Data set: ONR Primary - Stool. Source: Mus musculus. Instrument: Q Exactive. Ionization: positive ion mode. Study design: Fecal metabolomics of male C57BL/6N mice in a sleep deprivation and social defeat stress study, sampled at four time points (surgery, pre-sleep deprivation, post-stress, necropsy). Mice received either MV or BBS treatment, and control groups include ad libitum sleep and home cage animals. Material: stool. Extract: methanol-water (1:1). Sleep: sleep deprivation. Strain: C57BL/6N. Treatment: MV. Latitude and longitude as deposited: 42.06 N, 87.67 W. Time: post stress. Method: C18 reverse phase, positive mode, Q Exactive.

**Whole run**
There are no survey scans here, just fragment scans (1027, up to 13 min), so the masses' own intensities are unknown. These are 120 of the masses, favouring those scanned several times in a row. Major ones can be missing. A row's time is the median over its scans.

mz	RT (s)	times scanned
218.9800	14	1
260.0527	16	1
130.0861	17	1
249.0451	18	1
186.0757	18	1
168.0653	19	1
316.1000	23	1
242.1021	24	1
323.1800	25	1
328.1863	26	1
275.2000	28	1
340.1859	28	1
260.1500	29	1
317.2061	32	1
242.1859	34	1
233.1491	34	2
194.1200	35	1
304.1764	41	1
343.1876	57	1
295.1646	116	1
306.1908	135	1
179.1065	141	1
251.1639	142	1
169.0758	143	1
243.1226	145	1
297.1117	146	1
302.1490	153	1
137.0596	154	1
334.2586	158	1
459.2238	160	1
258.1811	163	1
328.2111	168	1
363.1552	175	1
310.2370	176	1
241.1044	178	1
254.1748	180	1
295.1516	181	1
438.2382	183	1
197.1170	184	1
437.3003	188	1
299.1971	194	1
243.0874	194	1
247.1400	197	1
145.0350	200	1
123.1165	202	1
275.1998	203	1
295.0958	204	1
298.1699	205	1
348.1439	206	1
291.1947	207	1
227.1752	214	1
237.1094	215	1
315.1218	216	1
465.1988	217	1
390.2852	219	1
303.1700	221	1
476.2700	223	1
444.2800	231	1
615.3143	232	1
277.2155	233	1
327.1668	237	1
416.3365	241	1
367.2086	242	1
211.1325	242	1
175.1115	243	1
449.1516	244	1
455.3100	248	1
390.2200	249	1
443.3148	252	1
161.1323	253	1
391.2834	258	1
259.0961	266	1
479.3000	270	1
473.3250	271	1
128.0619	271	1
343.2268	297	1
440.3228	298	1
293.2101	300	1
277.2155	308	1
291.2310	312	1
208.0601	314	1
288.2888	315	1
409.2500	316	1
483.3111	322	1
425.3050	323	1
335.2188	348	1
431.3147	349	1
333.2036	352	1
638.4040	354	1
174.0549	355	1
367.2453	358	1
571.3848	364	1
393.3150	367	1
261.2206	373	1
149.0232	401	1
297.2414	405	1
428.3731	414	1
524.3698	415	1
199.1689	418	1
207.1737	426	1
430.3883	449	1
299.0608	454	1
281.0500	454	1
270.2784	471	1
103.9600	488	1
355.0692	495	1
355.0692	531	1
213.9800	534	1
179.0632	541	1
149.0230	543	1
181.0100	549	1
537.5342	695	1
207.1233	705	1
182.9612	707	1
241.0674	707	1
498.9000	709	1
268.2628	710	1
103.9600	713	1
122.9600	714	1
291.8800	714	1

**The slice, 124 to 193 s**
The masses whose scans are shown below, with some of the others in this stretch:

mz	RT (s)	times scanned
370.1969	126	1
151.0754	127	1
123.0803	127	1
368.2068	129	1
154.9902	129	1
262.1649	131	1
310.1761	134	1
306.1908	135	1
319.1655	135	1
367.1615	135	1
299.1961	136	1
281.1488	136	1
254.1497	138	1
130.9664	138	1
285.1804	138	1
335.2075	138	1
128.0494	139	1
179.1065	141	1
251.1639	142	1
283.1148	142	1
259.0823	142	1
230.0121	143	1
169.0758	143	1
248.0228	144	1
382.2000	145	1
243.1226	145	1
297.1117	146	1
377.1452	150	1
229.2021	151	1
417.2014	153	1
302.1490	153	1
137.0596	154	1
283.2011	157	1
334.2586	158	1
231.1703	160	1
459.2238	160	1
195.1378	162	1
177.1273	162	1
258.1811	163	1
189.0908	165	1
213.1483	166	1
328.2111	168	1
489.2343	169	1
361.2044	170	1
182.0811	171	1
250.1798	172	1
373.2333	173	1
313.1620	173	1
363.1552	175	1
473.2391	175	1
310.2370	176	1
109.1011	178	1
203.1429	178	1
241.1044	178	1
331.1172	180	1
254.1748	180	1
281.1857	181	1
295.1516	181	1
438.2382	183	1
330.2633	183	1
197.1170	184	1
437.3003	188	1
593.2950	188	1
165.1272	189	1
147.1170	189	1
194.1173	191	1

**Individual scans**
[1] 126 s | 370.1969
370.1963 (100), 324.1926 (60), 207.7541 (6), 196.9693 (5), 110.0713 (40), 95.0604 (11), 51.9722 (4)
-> C17H28N3O6+; most likely C17H27N3O6 as [M+H]+. No structure assigned. Confidence 0.86. Likely class: Carboxylic acids and derivatives.
Peaks: 95.0604 C5H7N2+ | 110.0713 C5H8N3+ | 324.1926 C16H26N3O4+ (CH2O2 lost) | 370.1963 C17H28N3O6+ precursor
Ranked candidates for C17H27N3O6 [M+H]+: O=C(O)CCCCCCCCC(O)C(=O)NC(Cc1cnc[nH]1)C(=O)O (in silico) (0.09) | O=C(O)CCCCCCCC(O)CC(=O)NC(Cc1cnc[nH]1)C(=O)O (in silico) (0.05) | other (0.86)

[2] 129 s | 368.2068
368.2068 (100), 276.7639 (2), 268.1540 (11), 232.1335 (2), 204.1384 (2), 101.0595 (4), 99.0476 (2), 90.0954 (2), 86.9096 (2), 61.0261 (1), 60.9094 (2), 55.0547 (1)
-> By mass alone: 101.0595 C5H9O2+, 55.0547 C4H7+. Ranked ion formulas (unconfirmed): C19H30NO6+, score 0.27. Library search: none.

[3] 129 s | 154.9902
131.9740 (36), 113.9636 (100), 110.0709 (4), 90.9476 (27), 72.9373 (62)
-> Likely inorganic or metal-containing ion. Confidence 0.80.

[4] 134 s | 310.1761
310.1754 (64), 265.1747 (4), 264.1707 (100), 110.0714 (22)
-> C15H24N3O4+; most likely C15H23N3O4 as [M+H]+. No structure assigned. Confidence 0.73.
Peaks: 110.0714 C5H8N3+ | 264.1707 C14H22N3O2+ (CH2O2 lost) | 310.1754 C15H24N3O4+ precursor
Ranked candidates for C15H23N3O4 [M+H]+: CC(=O)CCCCCCC(=O)NC(Cc1cnc[nH]1)C(=O)O (in silico) (0.07) | CCCCCCCC(=O)C(=O)NC(Cc1cnc[nH]1)C(=O)O (in silico) (0.05) | O=CCCCCCCCC(=O)NC(Cc1cnc[nH]1)C(=O)O (in silico) (0.05) | other (0.83)

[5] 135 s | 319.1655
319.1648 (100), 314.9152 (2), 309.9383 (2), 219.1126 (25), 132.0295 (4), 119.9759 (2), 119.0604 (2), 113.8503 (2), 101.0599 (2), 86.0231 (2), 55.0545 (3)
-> Ion formula probably C17H23N2O4+. Confidence 0.67.
Peaks: 55.0545 C4H7+ | 86.0231 C3H4NO2+ | 101.0599 C5H9O2+ | 119.0604 C7H7N2+ | 132.0295 C4H6NO4+ | 219.1126 C12H15N2O2+ | 319.1648 C17H23N2O4+ precursor

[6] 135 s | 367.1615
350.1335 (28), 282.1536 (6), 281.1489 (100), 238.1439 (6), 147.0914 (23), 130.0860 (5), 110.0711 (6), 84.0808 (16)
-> Ion formula probably C16H23N4O6+. A better scan would help confirm this. Confidence 0.77.
Peaks: 84.0808 C5H10N+ | 110.0711 C5H8N3+ | 130.0860 C6H12NO2+ | 147.0914 C9H11N2+ | 238.1439 C13H20NO3+ | 281.1489 C14H21N2O4+ (C2H2N2O2 lost) | 350.1335 C16H20N3O6+ (NH3 lost)

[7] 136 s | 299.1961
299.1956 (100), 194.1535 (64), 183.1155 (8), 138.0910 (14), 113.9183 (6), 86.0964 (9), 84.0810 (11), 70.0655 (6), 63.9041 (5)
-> Ion formula probably C15H27N2O4+. Confidence 0.89.
Peaks: 70.0655 C4H8N+ | 84.0810 C5H10N+ | 86.0964 C5H12N+ | 138.0910 C8H12NO+ | 194.1535 C12H20NO+ | 299.1956 C15H27N2O4+ precursor

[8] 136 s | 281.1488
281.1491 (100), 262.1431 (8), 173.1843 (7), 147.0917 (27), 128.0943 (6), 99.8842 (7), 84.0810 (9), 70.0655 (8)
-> Ion formula probably C14H21N2O4+. The call may need more than this one scan. Confidence 0.68.
Peaks: 70.0655 C4H8N+ | 84.0810 C5H10N+ | 147.0917 C9H11N2+ | 281.1491 C14H21N2O4+ precursor

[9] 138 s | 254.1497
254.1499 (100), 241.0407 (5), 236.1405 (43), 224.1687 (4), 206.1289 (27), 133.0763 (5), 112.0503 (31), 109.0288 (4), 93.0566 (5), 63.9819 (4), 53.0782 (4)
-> Ion formula probably C12H20N3O3+. Confidence 0.87.
Peaks: 93.0566 C6H7N+• | 109.0288 C6H5O2+ | 112.0503 C4H6N3O+ | 133.0763 C8H9N2+ | 206.1289 C11H16N3O+ (CH4O2 lost) | 254.1499 C12H20N3O3+ precursor

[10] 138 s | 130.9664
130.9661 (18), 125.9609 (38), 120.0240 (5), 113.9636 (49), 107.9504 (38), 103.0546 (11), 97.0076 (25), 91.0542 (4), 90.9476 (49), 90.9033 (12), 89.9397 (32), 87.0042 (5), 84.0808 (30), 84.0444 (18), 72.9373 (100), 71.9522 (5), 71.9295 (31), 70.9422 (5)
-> Likely iron adduct ion: FeC2H5NO2+. Confidence 0.97.

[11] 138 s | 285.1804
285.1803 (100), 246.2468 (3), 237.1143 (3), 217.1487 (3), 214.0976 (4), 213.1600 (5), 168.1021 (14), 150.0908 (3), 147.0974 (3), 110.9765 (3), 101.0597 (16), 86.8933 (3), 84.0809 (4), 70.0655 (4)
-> Ion formula probably C14H25N2O4+. Confidence 0.57.
Peaks: 70.0655 C4H8N+ | 84.0809 C5H10N+ | 101.0597 C5H9O2+ | 150.0908 C9H12NO+ | 168.1021 C9H14NO2+ | 213.1600 C11H21N2O2+ (C3H4O2 lost) | 285.1803 C14H25N2O4+ precursor

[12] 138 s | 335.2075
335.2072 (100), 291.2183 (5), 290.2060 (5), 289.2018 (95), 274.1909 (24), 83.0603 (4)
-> Precursor loses CH2O2 to 289.2018. Ranked ion formulas (unconfirmed): C17H27N4O3+, score 0.85. If right, neutral C17H26N4O3, [M+H]+. Assuming C17H27N4O3+: peaks explained: 291.2183 C16H27N4O+, 289.2018 C16H25N4O+, 274.1909 C16H24N3O+, 83.0603 C4H7N2+. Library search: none.

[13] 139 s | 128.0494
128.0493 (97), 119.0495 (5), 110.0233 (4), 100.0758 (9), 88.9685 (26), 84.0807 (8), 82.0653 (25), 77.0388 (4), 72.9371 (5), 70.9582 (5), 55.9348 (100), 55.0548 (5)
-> The ion is C9H6N+. This ion alone may not settle the call. Some main peaks are unassigned, so the spectrum may be mixed.

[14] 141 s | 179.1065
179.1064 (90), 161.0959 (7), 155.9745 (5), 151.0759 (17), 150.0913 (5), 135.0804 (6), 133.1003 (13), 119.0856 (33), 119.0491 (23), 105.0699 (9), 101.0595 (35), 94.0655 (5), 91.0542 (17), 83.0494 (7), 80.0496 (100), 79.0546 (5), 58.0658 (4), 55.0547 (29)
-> C11H15O2+; most likely C11H14O2 as [M+H]+. No structure assigned. Confidence 0.70.
Peaks: 55.0547 C4H7+ | 79.0546 C6H7+ | 83.0494 C5H7O+ (C6H8O lost) | 91.0542 C7H7+ (C4H8O2 lost) | 101.0595 C5H9O2+ (C6H6 lost) | 105.0699 C8H9+ (C3H6O2 lost) | 119.0491 C8H7O+ (C3H8O lost) | 119.0856 C9H11+ (C2H4O2 lost) | 133.1003 C10H13+ (CH2O2 lost) | 135.0804 C9H11O+ (C2H4O lost) | 151.0759 C9H11O2+ (C2H4 lost) | 161.0959 C11H13O+ (H2O lost) | 179.1064 C11H15O2+ precursor

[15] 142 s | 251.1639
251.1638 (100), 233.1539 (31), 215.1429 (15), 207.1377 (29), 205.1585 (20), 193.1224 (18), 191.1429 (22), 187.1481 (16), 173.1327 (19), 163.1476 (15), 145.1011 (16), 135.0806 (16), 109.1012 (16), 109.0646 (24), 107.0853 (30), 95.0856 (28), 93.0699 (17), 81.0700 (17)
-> Precursor loses H2O to 233.1539, CH2O2 to 205.1585, C2H4O2 to 191.1429, CH2O2 + H2O to 187.1481. By mass alone: 173.1327 C13H17+, 163.1476 C12H19+, 145.1011 C11H13+, 135.0806 C9H11O+, 109.1012 C8H13+, 109.0646 C7H9O+, 107.0853 C8H11+, 95.0856 C7H11+, 93.0699 C7H9+, 81.0700 C6H9+. Formula: undetermined. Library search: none.

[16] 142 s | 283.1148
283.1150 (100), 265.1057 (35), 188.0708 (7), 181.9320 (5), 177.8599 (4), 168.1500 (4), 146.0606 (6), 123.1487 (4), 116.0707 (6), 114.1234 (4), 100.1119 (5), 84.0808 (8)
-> Precursor loses H2O to 265.1057. By mass alone: 116.0707 C5H10NO2+, 100.1119 C6H14N+, 84.0808 C5H10N+. Formula: undetermined. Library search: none.

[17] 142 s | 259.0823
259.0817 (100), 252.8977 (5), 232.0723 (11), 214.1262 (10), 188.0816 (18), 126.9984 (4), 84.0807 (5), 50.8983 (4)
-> C12H11N4O3+; most likely C12H10N4O3 as [M+H]+. No structure assigned. A better scan would help confirm this. Confidence 0.91.
Peaks: 188.0816 C10H10N3O+ (C2HNO2 lost) | 232.0723 C11H10N3O3+ (HCN lost) | 259.0817 C12H11N4O3+ precursor
Ranked candidates for C12H10N4O3 [M+H]+: 8-methoxy-7-methyl-1H-benzo[g]pteridine-2,4-dione, COc1cc2nc3[nH]c(=O)[nH]c(=O)c3nc2cc1C (0.09) | 11-hydroxylumichrome, Cc1cc2nc3[nH]c(=O)[nH]c(=O)c3nc2cc1CO (0.06) | other (0.85)

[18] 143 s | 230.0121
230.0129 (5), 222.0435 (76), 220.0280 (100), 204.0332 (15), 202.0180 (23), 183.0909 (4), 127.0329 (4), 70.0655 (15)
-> Precursor loses CO to 202.0180. Formula: undetermined. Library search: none.

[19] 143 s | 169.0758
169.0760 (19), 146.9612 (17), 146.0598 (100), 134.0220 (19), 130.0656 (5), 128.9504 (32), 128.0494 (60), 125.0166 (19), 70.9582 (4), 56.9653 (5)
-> Likely calcium adduct ion: CaC5H13N4+. Confidence 0.74.

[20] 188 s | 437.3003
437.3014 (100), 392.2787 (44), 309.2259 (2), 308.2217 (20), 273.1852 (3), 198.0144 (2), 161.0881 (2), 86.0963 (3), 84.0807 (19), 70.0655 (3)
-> Precursor loses CH3NO to 392.2787. Ranked ion formulas (unconfirmed): C24H41N2O5+, score 0.82. If right, neutral C24H40N2O5, [M+H]+. Assuming C24H41N2O5+: peaks explained: 392.2787 C23H38NO4+, 308.2217 C18H30NO3+, 273.1852 C18H25O2+, 86.0963 C5H12N+, 84.0807 C5H10N+, 70.0655 C4H8N+. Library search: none.

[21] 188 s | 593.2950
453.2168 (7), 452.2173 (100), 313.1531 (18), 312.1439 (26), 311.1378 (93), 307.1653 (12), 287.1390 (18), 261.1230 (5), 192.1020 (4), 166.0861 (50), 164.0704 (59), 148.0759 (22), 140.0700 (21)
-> C32H41N4O7+; most likely C32H40N4O7 as [M+H]+. No structure assigned. Confidence 0.88. Likely class: Tetrapyrroles and derivatives.
Peaks: 140.0700 C7H10NO2+ | 148.0759 C9H10NO+ | 164.0704 C9H10NO2+ | 166.0861 C9H12NO2+ | 192.1020 C11H14NO2+ | 261.1230 C14H17N2O3+ | 287.1390 C16H19N2O3+ | 307.1653 C16H23N2O4+ | 311.1378 C18H19N2O3+ | 313.1531 C18H21N2O3+ | 452.2173 C25H30N3O5+ | 453.2168 C29H29N2O3+

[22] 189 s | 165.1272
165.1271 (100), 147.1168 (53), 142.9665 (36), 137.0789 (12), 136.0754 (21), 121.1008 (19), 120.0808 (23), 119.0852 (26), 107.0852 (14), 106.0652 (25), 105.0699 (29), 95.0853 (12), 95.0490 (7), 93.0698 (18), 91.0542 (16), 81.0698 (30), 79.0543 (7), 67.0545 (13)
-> Precursor loses H2O to 147.1168, C2H6O to 119.0852. By mass alone: 147.1168 C11H15+, 121.1008 C9H13+, 120.0808 C8H10N+, 119.0852 C9H11+, 107.0852 C8H11+, 106.0652 C7H8N+, 105.0699 C8H9+, 95.0853 C7H11+, 95.0490 C6H7O+, 93.0698 C7H9+, 91.0542 C7H7+, 81.0698 C6H9+, 79.0543 C6H7+, 67.0545 C5H7+. Formula: undetermined. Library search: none.

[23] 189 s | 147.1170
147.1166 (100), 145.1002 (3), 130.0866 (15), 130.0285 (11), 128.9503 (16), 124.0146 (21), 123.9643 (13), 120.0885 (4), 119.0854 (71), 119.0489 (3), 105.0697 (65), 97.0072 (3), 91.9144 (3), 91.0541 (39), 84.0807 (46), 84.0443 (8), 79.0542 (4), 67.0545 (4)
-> Precursor loses C2H4 to 119.0854, C3H6 to 105.0697, C4H8 to 91.0541. By mass alone: 119.0854 C9H11+, 105.0697 C8H9+, 91.0541 C7H7+, 79.0542 C6H7+, 67.0545 C5H7+. Formula: undetermined. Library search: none.

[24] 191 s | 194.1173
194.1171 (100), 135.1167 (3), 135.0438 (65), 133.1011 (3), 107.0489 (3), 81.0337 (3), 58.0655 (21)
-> Tentatively (4-carboxyphenyl)methyl-trimethylazanium, C[N+](C)(C)Cc1ccc(C(=O)O)cc1 or a related isomer (C11H16NO2, [M]+). Confidence 0.52.
Peaks: 58.0655 C3H8N+ | 81.0337 C5H5O+ | 107.0489 C7H7O+ (C4H9NO lost) | 133.1011 C10H13+ (CH3NO2 lost) | 135.0438 C8H7O2+ (C3H9N lost) | 135.1167 C10H15+ (CHNO2 lost) | 194.1171 C11H16NO2+ precursor
Ranked candidates for C11H16NO2 [M]+: (4-carboxyphenyl)methyl-trimethylazanium, C[N+](C)(C)Cc1ccc(C(=O)O)cc1 (0.49) | (3-carboxyphenyl)methyl-trimethylazanium, C[N+](C)(C)Cc1cccc(C(=O)O)c1 (0.06) | other (0.45)

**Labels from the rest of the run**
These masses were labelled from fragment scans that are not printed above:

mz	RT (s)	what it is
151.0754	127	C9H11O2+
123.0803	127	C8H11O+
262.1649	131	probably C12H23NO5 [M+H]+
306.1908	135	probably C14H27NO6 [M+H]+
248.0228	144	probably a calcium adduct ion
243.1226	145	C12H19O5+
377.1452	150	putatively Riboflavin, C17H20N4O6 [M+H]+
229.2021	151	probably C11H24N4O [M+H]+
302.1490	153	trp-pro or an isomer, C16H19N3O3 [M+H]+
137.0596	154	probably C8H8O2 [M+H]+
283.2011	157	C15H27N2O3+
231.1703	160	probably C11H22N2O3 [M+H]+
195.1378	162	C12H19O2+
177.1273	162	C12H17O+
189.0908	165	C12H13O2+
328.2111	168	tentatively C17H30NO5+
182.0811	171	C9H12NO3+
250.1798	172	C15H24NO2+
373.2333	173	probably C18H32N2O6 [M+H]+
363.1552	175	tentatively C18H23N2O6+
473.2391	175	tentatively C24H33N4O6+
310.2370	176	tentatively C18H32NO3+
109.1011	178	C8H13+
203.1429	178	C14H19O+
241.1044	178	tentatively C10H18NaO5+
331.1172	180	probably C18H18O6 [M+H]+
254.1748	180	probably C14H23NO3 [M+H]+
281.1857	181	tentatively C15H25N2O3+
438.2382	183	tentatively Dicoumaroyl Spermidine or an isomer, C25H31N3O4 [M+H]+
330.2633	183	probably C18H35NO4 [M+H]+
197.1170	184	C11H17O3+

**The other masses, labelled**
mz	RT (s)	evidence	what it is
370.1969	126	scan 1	probably C17H27N3O6 [M+H]+
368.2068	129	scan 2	unknown
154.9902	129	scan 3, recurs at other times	probably an inorganic or metal-containing ion (perhaps background, or a peak's tail)
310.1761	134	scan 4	probably C15H23N3O4 [M+H]+
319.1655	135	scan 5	tentatively C17H23N2O4+
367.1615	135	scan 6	tentatively C16H23N4O6+
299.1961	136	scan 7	tentatively C15H27N2O4+
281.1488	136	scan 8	tentatively C14H21N2O4+
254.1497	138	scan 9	tentatively C12H20N3O3+
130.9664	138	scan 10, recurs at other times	probably an iron adduct ion (perhaps background, or a peak's tail)
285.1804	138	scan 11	tentatively C14H25N2O4+
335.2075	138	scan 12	unknown
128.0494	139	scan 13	probably C9H6N+ (the spectrum may be mixed)
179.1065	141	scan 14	probably C11H14O2 [M+H]+
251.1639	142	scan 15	unknown
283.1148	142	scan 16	unknown
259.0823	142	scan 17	probably C12H10N4O3 [M+H]+
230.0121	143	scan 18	unknown
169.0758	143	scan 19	probably a calcium adduct ion
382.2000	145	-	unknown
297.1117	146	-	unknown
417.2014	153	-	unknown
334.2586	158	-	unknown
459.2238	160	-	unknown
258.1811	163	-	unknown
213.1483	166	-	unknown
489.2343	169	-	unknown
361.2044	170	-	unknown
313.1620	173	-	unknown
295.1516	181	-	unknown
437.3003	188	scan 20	unknown
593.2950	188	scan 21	probably C32H40N4O7 [M+H]+
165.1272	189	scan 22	unknown
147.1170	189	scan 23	unknown
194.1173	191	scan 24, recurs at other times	tentatively (4-carboxyphenyl)methyl-trimethylazanium or an isomer, C11H16NO2 [M]+, usually a lab contaminant (perhaps background, or a peak's tail)